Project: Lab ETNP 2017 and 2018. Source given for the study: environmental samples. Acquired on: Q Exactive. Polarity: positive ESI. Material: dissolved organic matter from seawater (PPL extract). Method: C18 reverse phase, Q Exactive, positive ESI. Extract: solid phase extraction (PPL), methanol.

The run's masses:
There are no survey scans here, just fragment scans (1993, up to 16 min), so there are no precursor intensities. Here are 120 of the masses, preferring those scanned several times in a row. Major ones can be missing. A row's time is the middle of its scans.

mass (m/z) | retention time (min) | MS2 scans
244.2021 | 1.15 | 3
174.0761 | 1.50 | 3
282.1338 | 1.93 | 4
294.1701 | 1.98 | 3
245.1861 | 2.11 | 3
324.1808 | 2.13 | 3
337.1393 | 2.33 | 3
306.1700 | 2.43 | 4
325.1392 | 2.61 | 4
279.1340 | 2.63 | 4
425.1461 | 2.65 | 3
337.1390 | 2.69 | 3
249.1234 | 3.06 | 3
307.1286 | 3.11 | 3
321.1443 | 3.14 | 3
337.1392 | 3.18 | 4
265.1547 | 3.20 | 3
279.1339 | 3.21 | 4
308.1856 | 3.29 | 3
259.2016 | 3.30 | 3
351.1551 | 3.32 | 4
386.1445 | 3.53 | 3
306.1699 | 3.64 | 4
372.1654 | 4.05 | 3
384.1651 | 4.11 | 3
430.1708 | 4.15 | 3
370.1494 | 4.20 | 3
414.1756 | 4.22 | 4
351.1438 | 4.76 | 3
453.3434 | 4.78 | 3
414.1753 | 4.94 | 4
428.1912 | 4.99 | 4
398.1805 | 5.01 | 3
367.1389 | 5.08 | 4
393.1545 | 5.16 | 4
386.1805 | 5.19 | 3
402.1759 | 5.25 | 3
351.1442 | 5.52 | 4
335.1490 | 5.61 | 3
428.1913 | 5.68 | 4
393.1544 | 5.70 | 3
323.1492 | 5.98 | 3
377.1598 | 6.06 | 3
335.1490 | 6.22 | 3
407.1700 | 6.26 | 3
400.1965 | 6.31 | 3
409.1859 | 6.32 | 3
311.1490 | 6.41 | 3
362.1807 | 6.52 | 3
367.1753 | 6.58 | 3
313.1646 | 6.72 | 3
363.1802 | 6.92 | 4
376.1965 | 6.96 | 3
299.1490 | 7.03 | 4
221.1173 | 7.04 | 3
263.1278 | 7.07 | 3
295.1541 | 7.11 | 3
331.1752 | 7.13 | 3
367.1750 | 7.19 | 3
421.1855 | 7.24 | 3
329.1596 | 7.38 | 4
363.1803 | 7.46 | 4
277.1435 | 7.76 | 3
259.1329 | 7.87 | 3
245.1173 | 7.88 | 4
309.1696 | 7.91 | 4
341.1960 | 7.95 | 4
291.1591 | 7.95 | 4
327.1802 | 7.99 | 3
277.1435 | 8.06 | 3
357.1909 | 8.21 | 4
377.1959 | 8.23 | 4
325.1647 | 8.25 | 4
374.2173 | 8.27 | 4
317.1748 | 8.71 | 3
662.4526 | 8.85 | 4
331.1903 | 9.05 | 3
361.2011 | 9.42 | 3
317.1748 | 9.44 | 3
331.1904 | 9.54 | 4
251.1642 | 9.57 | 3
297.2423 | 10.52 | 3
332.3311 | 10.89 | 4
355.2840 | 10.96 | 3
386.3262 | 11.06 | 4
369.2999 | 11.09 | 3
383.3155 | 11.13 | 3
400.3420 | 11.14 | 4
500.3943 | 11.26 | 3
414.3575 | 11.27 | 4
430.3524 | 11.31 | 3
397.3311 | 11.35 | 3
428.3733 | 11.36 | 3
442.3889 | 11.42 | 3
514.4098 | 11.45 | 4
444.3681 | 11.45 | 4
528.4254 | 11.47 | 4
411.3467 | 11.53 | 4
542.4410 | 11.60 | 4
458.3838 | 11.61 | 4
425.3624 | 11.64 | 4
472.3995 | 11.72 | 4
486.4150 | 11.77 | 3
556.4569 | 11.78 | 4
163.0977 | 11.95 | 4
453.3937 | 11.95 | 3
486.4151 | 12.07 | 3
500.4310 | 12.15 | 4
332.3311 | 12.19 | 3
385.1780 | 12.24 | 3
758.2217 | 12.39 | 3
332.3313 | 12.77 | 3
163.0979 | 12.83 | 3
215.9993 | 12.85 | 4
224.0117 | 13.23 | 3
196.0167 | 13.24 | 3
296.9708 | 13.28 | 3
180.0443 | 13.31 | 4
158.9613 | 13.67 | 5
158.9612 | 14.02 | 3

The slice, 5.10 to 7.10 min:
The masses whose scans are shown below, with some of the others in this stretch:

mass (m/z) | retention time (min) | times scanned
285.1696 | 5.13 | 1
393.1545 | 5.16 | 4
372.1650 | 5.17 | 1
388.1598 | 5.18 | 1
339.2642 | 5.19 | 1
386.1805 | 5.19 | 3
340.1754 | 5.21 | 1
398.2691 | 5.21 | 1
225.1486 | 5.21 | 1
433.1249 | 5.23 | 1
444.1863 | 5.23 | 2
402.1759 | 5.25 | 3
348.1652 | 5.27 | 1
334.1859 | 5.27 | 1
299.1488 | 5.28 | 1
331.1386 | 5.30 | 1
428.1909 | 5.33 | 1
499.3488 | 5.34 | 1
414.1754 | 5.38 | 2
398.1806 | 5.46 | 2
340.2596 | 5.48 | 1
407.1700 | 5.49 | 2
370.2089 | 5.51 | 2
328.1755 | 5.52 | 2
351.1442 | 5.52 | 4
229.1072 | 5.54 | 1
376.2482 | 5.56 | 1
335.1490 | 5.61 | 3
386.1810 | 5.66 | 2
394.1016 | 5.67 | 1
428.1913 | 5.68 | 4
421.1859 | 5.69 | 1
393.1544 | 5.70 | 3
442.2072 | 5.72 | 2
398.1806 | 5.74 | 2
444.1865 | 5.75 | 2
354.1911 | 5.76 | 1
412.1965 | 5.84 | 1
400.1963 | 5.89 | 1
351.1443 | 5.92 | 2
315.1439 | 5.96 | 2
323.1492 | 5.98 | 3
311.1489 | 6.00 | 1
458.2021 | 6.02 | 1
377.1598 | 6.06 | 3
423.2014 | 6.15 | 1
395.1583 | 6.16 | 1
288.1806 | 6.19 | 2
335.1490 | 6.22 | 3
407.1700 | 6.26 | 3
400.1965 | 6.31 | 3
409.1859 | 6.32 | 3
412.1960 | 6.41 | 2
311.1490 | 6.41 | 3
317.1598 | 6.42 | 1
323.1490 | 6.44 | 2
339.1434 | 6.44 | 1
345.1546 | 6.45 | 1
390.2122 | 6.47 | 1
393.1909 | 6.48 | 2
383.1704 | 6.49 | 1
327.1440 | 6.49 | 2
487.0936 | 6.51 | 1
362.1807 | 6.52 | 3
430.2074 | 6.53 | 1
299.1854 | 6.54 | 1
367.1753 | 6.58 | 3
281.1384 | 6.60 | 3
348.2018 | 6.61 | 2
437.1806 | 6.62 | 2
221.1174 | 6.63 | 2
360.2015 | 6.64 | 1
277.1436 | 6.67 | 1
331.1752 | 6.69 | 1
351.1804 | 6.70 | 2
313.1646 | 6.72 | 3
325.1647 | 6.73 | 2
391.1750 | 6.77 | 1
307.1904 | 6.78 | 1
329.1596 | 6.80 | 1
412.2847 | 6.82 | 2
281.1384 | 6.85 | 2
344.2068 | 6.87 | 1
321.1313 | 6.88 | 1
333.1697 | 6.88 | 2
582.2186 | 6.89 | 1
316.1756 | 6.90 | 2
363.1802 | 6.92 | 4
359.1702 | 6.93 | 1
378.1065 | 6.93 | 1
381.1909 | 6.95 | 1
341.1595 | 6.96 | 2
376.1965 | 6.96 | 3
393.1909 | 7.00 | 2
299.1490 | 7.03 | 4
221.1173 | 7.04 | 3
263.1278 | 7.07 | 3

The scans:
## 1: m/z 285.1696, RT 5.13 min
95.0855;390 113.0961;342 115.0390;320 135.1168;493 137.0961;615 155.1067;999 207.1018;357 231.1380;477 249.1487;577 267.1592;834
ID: Ion C15H25O5+, likely [M+H]+ of C15H24O5; structure open. (p = 0.86).
Peak formulas, by exact mass:
95.0855 C7H11+
113.0961 C7H13O+
115.0390 C5H7O3+
135.1168 C10H15+
137.0961 C9H13O+
155.1067 C9H15O2+
207.1018 C12H15O3+
231.1380 C15H19O2+ (loss of 3 H2O)
249.1487 C15H21O3+ (loss of 2 H2O)
267.1592 C15H23O4+ (loss of H2O)

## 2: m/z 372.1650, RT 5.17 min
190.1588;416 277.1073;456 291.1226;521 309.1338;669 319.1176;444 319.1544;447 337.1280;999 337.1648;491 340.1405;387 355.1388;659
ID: The ion is C17H26NO8+. (p = 1.00).
Peak formulas, by exact mass:
190.1588 C13H20N+
277.1073 C15H17O5+
291.1226 C16H19O5+
309.1338 C16H21O6+ (loss of CH5NO2)
319.1176 C17H19O6+ (loss of 2 H2O + NH3)
337.1280 C17H21O7+ (loss of H2O + NH3)
355.1388 C17H23O8+ (loss of NH3)

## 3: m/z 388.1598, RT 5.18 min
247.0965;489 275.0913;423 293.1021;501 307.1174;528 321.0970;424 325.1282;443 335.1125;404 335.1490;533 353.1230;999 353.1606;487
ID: Ion C17H26NO9+, likely [M+NH4]+ of C17H22O9; structure open. (p = 0.97). Likely class: Prenol lipids.
Peak formulas, by exact mass:
247.0965 C14H15O4+
275.0913 C15H15O5+
293.1021 C15H17O6+
307.1174 C16H19O6+
321.0970 C16H17O7+
325.1282 C16H21O7+ (loss of CH5NO2)
335.1125 C17H19O7+ (loss of 2 H2O + NH3)
353.1230 C17H21O8+ (loss of H2O + NH3)

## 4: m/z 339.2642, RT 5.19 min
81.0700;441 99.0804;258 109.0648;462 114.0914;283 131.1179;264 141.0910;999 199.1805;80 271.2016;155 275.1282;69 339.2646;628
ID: Best ion formula, uncertain: C19H35N2O3+. (p = 0.72).
Peak formulas, by exact mass:
81.0700 C6H9+
99.0804 C6H11O+
109.0648 C7H9O+
114.0914 C6H12NO+
131.1179 C6H15N2O+
141.0910 C8H13O2+
199.1805 C11H23N2O+
271.2016 C14H27N2O3+ (loss of C5H8)
339.2646 precursor

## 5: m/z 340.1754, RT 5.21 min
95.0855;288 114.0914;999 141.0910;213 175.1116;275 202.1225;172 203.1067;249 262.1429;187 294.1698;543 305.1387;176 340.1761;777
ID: The ion is C17H26NO6+. (p = 1.00).
Peak formulas, by exact mass:
95.0855 C7H11+
114.0914 C6H12NO+
141.0910 C8H13O2+
175.1116 C12H15O+
202.1225 C13H16NO+
203.1067 C13H15O2+
262.1429 C15H20NO3+ (loss of C2H6O3)
294.1698 C16H24NO4+ (loss of CH2O2)
305.1387 C17H21O5+ (loss of H2O + NH3)
340.1761 precursor

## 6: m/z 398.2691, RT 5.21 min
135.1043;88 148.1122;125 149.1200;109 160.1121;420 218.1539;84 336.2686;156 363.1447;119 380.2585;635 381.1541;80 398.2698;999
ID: The ion is C25H36NO3+. (p = 0.99).
Peak formulas, by exact mass:
135.1043 C9H13N+•
148.1122 C10H14N+
149.1200 C10H15N+•
160.1121 C11H14N+
218.1539 C14H20NO+
336.2686 C24H34N+ (loss of CH2O3)
380.2585 C25H34NO2+ (loss of H2O)
398.2698 precursor

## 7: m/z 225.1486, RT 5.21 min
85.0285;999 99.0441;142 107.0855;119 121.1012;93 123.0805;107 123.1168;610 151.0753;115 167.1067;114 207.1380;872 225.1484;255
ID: Ion C13H21O3+, likely [M+H]+ of C13H20O3; structure open. (p = 0.96).
Peak formulas, by exact mass:
85.0285 C4H5O2+
99.0441 C5H7O2+
107.0855 C8H11+
121.1012 C9H13+
123.0805 C8H11O+
123.1168 C9H15+
151.0753 C9H11O2+ (loss of C4H10O)
167.1067 C10H15O2+ (loss of C3H6O)
207.1380 C13H19O2+ (loss of H2O)
225.1484 precursor

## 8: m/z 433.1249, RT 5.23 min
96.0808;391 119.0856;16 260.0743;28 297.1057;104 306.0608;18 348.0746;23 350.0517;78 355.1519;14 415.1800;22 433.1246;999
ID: Small ions: 96.0808 C6H10N+. Candidate ion formulas, none certain: C20H21N2O9+, score 0.10. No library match.

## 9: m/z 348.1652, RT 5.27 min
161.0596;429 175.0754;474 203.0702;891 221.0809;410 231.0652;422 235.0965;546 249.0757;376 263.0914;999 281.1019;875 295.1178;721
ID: The ion is C15H26NO8+. (p = 1.00).
Peak formulas, by exact mass:
161.0596 C10H9O2+
175.0754 C11H11O2+
203.0702 C12H11O3+
221.0809 C12H13O4+
231.0652 C13H11O4+
235.0965 C13H15O4+
249.0757 C13H13O5+
263.0914 C14H15O5+
281.1019 C14H17O6+
295.1178 C15H19O6+ (loss of 2 H2O + NH3)

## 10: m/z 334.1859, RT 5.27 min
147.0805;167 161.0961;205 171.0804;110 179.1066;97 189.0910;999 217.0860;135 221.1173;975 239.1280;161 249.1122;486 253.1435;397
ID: Ion C15H28NO7+, likely [M+NH4]+ of C15H24O7; structure open. (p = 0.99).
Peak formulas, by exact mass:
147.0805 C10H11O+
161.0961 C11H13O+
171.0804 C12H11O+
179.1066 C11H15O2+
189.0910 C12H13O2+
217.0860 C13H13O3+
221.1173 C13H17O3+
239.1280 C13H19O4+
249.1122 C14H17O4+
253.1435 C14H21O4+

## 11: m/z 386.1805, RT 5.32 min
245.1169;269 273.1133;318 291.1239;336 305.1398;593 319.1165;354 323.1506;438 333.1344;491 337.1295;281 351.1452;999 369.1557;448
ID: Ion C18H28NO8+, likely [M+NH4]+ of C18H24O8; structure open.

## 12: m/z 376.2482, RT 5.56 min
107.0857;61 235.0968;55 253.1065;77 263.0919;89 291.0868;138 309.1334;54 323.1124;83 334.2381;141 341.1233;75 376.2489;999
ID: The ion is C22H34NO4+.

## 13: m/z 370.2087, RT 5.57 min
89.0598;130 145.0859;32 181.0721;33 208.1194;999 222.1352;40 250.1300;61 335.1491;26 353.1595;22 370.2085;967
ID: Small ions: 89.0598 C4H9O2+. Formula: undetermined. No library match.

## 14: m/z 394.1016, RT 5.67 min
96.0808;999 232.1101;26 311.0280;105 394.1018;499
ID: Small ions: 96.0808 C6H10N+. Candidate ion formulas, none certain: C19H19F2NO4P+, score 0.17. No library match.

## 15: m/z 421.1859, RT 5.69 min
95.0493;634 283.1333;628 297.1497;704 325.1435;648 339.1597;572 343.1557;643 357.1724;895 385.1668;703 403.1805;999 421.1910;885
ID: Best ion formula, uncertain: C22H29O8+. (p = 0.62).
Peak formulas, by exact mass:
95.0493 C6H7O+
283.1333 C18H19O3+
325.1435 C20H21O4+
339.1597 C21H23O4+

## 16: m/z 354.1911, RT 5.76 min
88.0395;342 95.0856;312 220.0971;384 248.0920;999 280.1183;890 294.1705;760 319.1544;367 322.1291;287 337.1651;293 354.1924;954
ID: The ion is C18H28NO6+. (p = 0.91).
Peak formulas, by exact mass:
88.0395 C3H6NO2+
95.0856 C7H11+
220.0971 C12H14NO3+
280.1183 C14H18NO5+ (loss of C4H10O)
294.1705 C16H24NO4+ (loss of C2H4O2)
319.1544 C18H23O5+ (loss of H2O + NH3)
337.1651 C18H25O6+ (loss of NH3)
354.1924 precursor

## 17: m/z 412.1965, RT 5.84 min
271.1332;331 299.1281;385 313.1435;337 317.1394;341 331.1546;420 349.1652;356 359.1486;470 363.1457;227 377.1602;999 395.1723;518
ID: Ion C20H30NO8+, likely [M+NH4]+ of C20H26O8; structure open. This scan alone may not settle the call. (p = 0.93).
Peak formulas, by exact mass:
271.1332 C17H19O3+
299.1281 C18H19O4+
313.1435 C19H21O4+
317.1394 C18H21O5+
331.1546 C19H23O5+
349.1652 C19H25O6+ (loss of CH5NO2)
359.1486 C20H23O6+ (loss of 2 H2O + NH3)
377.1602 C20H25O7+ (loss of H2O + NH3)

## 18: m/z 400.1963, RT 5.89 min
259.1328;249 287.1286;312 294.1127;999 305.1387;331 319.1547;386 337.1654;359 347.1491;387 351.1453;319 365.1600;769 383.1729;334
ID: Ion C19H30NO8+, likely [M+NH4]+ of C19H26O8; structure open. (p = 0.96).
Peak formulas, by exact mass:
259.1328 C16H19O3+
287.1286 C17H19O4+
305.1387 C17H21O5+
319.1547 C18H23O5+
337.1654 C18H25O6+ (loss of CH5NO2)
347.1491 C19H23O6+ (loss of 2 H2O + NH3)
365.1600 C19H25O7+ (loss of H2O + NH3)

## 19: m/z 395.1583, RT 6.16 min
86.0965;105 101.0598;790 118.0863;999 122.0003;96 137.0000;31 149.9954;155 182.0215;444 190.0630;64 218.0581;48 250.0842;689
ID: Small ions: 118.0863 C5H12NO2+, 101.0598 C5H9O2+, 86.0965 C5H12N+. Formula: undetermined. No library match.

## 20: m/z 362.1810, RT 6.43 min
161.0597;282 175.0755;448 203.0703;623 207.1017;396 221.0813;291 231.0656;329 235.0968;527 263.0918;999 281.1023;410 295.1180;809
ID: [M+NH4]+ of C16H24O8; a weak lead is COC(=O)CC1C2C(OC)OCC2(C)C(C)(C(=O)OC)C1C(=O)O or something close to it. (p = 0.51). Likely class: Carboxylic acids and derivatives.
Peak formulas, by exact mass:
161.0597 C10H9O2+
175.0755 C11H11O2+
231.0656 C13H11O4+
235.0968 C13H15O4+
263.0918 C14H15O5+
281.1023 C14H17O6+
295.1180 C15H19O6+
Possible structures for C16H24O8 [M+NH4]+ (probability):
0.10 COC(=O)CC1C2C(OC)OCC2(C)C(C)(C(=O)OC)C1C(=O)O
0.90 none of these

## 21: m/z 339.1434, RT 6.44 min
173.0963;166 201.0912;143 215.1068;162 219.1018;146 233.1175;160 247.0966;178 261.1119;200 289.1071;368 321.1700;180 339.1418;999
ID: Formula: undetermined. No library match.

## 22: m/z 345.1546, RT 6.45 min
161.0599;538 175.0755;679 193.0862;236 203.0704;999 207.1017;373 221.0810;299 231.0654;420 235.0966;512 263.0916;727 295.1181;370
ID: Appears at about the same time as scan 20, and together they fit one molecule, C16H24O8, as [M+NH4]+ there and [M+H]+ here. So this ion is probably C16H25O8+.
Peak formulas, by exact mass:
161.0599 C10H9O2+
175.0755 C11H11O2+
193.0862 C11H13O3+
207.1017 C12H15O3+
231.0654 C13H11O4+
235.0966 C13H15O4+
263.0916 C14H15O5+
295.1181 C15H19O6+

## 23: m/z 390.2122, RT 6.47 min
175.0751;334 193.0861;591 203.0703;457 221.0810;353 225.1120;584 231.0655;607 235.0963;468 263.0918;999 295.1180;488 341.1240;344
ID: Ion C18H32NO8+, likely [M+NH4]+ of C18H28O8; structure open. This scan alone may not settle the call. (p = 0.89).
Peak formulas, by exact mass:
175.0751 C11H11O2+
193.0861 C11H13O3+
203.0703 C12H11O3+
225.1120 C12H17O4+
295.1180 C15H19O6+

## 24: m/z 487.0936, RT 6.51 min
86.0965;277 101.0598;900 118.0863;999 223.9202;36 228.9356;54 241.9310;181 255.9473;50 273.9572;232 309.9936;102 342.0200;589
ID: Small ions: 118.0863 C5H12NO2+, 101.0598 C5H9O2+, 86.0965 C5H12N+. Formula: undetermined. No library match.

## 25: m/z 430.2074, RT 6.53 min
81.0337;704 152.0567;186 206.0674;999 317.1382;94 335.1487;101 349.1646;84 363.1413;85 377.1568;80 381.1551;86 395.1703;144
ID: Best ion formula, uncertain: C20H32NO9+. This scan alone may not settle the call.

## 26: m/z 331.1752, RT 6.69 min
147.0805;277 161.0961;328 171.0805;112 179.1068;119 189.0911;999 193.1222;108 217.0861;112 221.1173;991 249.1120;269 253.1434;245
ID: Ion C16H27O7+, likely [M+H]+ of C16H26O7; structure open. (p = 0.95).
Peak formulas, by exact mass:
147.0805 C10H11O+
161.0961 C11H13O+
171.0805 C12H11O+
179.1068 C11H15O2+
193.1222 C12H17O2+
217.0861 C13H13O3+
221.1173 C13H17O3+
249.1120 C14H17O4+
253.1434 C14H21O4+ (loss of C2H6O3)

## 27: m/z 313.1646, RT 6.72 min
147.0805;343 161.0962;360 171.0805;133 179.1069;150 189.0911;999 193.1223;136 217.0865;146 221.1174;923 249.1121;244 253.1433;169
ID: Appears at about the same time as scan 26, and the two masses fit one molecule, C16H26O7, as [M+H]+ there and [M+H-H2O]+ here. So this ion is probably C16H25O6+.
Peak formulas, by exact mass:
147.0805 C10H11O+
161.0962 C11H13O+
171.0805 C12H11O+
179.1069 C11H15O2+
193.1223 C12H17O2+
217.0865 C13H13O3+
221.1174 C13H17O3+ (loss of C3H8O3)
249.1121 C14H17O4+
253.1433 C14H21O4+ (loss of C2H4O2)

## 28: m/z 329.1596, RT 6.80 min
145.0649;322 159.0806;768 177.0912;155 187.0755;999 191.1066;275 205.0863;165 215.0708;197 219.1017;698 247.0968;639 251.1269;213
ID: Ion C16H25O7+, likely [M+H]+ of C16H24O7; structure open. (p = 0.98).
Peak formulas, by exact mass:
145.0649 C10H9O+
159.0806 C11H11O+
177.0912 C11H13O2+
191.1066 C12H15O2+
215.0708 C13H11O3+
219.1017 C13H15O3+
247.0968 C14H15O4+
251.1269 C14H19O4+ (loss of C2H6O3)

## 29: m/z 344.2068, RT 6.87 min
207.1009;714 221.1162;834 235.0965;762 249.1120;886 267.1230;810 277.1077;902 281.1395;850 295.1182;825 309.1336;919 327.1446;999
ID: The ion is C17H30NO6+. This scan alone may not settle the call. (p = 0.95).
Peak formulas, by exact mass:
249.1120 C14H17O4+
267.1230 C14H19O5+

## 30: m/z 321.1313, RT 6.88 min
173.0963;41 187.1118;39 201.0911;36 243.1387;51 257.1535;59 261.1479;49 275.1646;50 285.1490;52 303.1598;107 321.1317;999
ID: Formula: undetermined. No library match.

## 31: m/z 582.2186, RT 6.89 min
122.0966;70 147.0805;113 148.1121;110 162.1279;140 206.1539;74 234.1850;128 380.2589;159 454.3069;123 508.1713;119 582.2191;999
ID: Small ions: 162.1279 C11H16N+, 148.1121 C10H14N+, 122.0966 C8H12N+. Formula: undetermined. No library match.

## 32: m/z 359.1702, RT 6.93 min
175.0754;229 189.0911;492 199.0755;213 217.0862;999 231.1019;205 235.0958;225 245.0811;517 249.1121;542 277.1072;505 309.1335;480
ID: Ion C17H27O8+, likely [M+H]+ of C17H26O8; structure open. (p = 0.90).
Peak formulas, by exact mass:
175.0754 C11H11O2+
189.0911 C12H13O2+
231.1019 C14H15O3+
245.0811 C14H13O4+
249.1121 C14H17O4+
277.1072 C15H17O5+
309.1335 C16H21O6+

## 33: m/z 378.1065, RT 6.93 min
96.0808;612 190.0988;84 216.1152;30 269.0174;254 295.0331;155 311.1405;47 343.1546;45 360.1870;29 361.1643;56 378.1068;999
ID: Small ions: 96.0808 C6H10N+. Candidate ion formulas, none certain: C19H19F2NO3P+, score 0.22. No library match.

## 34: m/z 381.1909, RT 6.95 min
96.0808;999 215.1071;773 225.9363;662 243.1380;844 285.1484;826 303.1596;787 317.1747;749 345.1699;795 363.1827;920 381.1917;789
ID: Best ion formula, uncertain: C20H29O7+. (p = 0.54).
Peak formulas, by exact mass:
215.1071 C14H15O2+
243.1380 C16H19O2+
285.1484 C18H21O3+
303.1596 C18H23O4+ (loss of C2H6O3)
317.1747 C19H25O4+ (loss of CH2O2 + H2O)
345.1699 C20H25O5+ (loss of 2 H2O)
381.1917 precursor

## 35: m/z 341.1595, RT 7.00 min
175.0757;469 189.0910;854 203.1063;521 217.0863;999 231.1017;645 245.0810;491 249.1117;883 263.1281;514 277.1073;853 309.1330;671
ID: Appears at about the same time as scan 32, and the two masses fit one molecule, C17H26O8, as [M+H]+ there and [M+H-H2O]+ here. The ion is then C17H25O7+.
Peak formulas, by exact mass:
175.0757 C11H11O2+
189.0910 C12H13O2+
203.1063 C13H15O2+
231.1017 C14H15O3+
245.0810 C14H13O4+
249.1117 C14H17O4+ (loss of C3H8O3)
263.1281 C15H19O4+ (loss of C2H6O3)
277.1073 C15H17O5+
309.1330 C16H21O6+ (loss of CH4O)

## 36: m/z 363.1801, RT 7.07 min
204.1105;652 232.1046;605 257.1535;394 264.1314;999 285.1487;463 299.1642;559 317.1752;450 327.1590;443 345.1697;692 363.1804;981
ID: Ion C20H27O6+, likely [M+H]+ of C20H26O6; structure open. (p = 0.93).
Peak formulas, by exact mass:
257.1535 C17H21O2+
285.1487 C18H21O3+ (loss of C2H6O3)
299.1642 C19H23O3+ (loss of CH2O2 + H2O)
317.1752 C19H25O4+ (loss of CH2O2)
327.1590 C20H23O4+ (loss of 2 H2O)
345.1697 C20H25O5+ (loss of H2O)
363.1804 precursor

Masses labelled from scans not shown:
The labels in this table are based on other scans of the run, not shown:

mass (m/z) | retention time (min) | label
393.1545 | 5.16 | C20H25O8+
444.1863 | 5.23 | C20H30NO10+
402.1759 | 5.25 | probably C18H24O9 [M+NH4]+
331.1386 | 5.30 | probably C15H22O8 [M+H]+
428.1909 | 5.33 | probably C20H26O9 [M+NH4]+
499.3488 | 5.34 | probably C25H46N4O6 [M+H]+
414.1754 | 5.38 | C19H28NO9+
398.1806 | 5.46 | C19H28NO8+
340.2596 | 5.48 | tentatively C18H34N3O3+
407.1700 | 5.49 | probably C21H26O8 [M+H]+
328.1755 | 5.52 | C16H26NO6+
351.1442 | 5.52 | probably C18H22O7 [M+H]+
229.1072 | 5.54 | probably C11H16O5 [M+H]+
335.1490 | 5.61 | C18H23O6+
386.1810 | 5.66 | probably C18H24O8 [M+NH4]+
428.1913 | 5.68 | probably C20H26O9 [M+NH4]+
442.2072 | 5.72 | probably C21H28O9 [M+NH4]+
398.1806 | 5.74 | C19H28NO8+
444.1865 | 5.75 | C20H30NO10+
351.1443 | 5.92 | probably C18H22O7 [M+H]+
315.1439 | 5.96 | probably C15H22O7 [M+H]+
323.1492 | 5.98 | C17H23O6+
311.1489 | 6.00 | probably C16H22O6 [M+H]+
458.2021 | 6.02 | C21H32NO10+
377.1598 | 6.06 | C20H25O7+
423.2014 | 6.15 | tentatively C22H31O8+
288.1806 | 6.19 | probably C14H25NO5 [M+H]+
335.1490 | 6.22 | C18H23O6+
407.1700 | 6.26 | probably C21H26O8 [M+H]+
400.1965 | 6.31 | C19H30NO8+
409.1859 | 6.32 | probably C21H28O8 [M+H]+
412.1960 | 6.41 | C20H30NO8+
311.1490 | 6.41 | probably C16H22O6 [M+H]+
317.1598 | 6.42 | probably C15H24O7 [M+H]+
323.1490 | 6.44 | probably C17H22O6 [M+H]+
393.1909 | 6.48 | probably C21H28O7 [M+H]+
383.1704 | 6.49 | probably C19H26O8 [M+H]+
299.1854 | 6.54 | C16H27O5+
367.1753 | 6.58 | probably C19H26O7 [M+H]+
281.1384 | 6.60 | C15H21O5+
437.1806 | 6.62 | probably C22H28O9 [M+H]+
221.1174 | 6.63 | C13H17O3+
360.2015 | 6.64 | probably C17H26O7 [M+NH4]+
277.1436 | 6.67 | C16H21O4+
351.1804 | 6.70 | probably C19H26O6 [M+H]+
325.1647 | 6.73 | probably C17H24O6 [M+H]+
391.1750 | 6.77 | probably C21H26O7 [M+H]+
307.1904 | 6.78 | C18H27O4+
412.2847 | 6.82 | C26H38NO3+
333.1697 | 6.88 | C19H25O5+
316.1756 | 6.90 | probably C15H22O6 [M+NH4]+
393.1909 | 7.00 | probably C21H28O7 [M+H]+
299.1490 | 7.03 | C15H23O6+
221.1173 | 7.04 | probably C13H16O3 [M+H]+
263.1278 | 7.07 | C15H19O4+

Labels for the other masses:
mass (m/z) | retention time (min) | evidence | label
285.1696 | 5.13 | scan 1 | probably C15H24O5 [M+H]+
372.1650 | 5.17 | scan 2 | C17H26NO8+
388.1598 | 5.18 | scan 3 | probably C17H22O9 [M+NH4]+
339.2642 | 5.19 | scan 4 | tentatively C19H35N2O3+
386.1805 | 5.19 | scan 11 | probably C18H24O8 [M+NH4]+
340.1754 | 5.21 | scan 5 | C17H26NO6+
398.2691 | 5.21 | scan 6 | C25H36NO3+
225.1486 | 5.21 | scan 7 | probably C13H20O3 [M+H]+
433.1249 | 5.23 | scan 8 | no label
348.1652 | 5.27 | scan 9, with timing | probably [M+NH4]+ of the molecule that gives 331.1386 (C15H22O8)
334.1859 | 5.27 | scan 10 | probably C15H24O7 [M+NH4]+
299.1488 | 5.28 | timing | probably [M+H-H2O]+ of the molecule that gives 334.1859 (C15H24O7)
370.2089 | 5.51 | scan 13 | no label
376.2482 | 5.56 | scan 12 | probably C22H34NO4+
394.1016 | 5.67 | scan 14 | no label
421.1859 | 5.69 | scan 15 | tentatively C22H29O8+
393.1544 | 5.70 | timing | probably [M+H-H2O]+ of the molecule that gives 428.1913 (C20H26O9)
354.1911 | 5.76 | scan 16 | C18H28NO6+
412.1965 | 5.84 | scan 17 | probably C20H26O8 [M+NH4]+
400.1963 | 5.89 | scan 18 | probably C19H26O8 [M+NH4]+
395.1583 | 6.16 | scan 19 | no label
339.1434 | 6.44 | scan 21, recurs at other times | no label (perhaps background, or a peak's tail)
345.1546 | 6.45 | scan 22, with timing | probably [M+H]+ of the molecule that gives 362.1807 (C16H24O8)
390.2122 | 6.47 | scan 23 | probably C18H28O8 [M+NH4]+
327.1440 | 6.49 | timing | probably [M+H-H2O]+ of the molecule that gives 362.1807 (C16H24O8)
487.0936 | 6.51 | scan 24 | no label
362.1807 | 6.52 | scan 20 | tentatively COC(=O)CC1C2C(OC)OCC2(C)C(C)(C(=O)OC)C1C(=O)O or an isomer, C16H24O8 [M+NH4]+
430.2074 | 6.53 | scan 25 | tentatively C20H32NO9+
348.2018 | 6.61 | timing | probably [M+NH4]+ of the molecule that gives 331.1752 (C16H26O7)
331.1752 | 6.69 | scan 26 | probably C16H26O7 [M+H]+
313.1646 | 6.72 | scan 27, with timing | probably [M+H-H2O]+ of the molecule that gives 331.1752 (C16H26O7)
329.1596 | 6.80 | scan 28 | probably C16H24O7 [M+H]+
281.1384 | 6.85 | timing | probably [M+H-H2O]+ of the molecule that gives 316.1756 (C15H22O6)
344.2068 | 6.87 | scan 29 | probably C17H30NO6+
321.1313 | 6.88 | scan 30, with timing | probably [M+Na]+ of the molecule that gives 316.1756 (C15H22O6)
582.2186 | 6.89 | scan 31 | no label
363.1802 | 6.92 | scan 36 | probably C20H26O6 [M+H]+
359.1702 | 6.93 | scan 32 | probably C17H26O8 [M+H]+
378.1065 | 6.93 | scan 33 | no label
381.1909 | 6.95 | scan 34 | tentatively C20H29O7+
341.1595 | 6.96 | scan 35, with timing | probably [M+H-H2O]+ of the molecule that gives 359.1702 (C17H26O8)
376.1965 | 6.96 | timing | probably [M+NH4]+ of the molecule that gives 359.1702 (C17H26O8)

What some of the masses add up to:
- At 5.27 min, 2 masses probably come from one molecule, C15H24O7: 334.1859 [M+NH4]+ and 299.1488 [M+H-H2O]+.
- At 5.30 min, 2 masses probably come from one molecule, C15H22O8: 331.1386 [M+H]+ and 348.1652 [M+NH4]+.
- At 5.68 min, 2 masses probably come from one molecule, C20H26O9: 428.1913 [M+NH4]+ and 393.1544 [M+H-H2O]+.
- At 6.52 min, 3 masses probably come from one molecule, tentatively COC(=O)CC1C2C(OC)OCC2(C)C(C)(C(=O)OC)C1C(=O)O or an isomer (C16H24O8): 362.1807 [M+NH4]+, 345.1546 [M+H]+ and 327.1440 [M+H-H2O]+.
- At 6.69 min, 3 masses probably come from one molecule, C16H26O7: 331.1752 [M+H]+, 348.2018 [M+NH4]+ and 313.1646 [M+H-H2O]+.
- At 6.90 min, 3 masses probably come from one molecule, C15H22O6: 316.1756 [M+NH4]+, 321.1313 [M+Na]+ and 281.1384 [M+H-H2O]+.
- At 6.93 min, 3 masses probably come from one molecule, C17H26O8: 359.1702 [M+H]+, 376.1965 [M+NH4]+ and 341.1595 [M+H-H2O]+.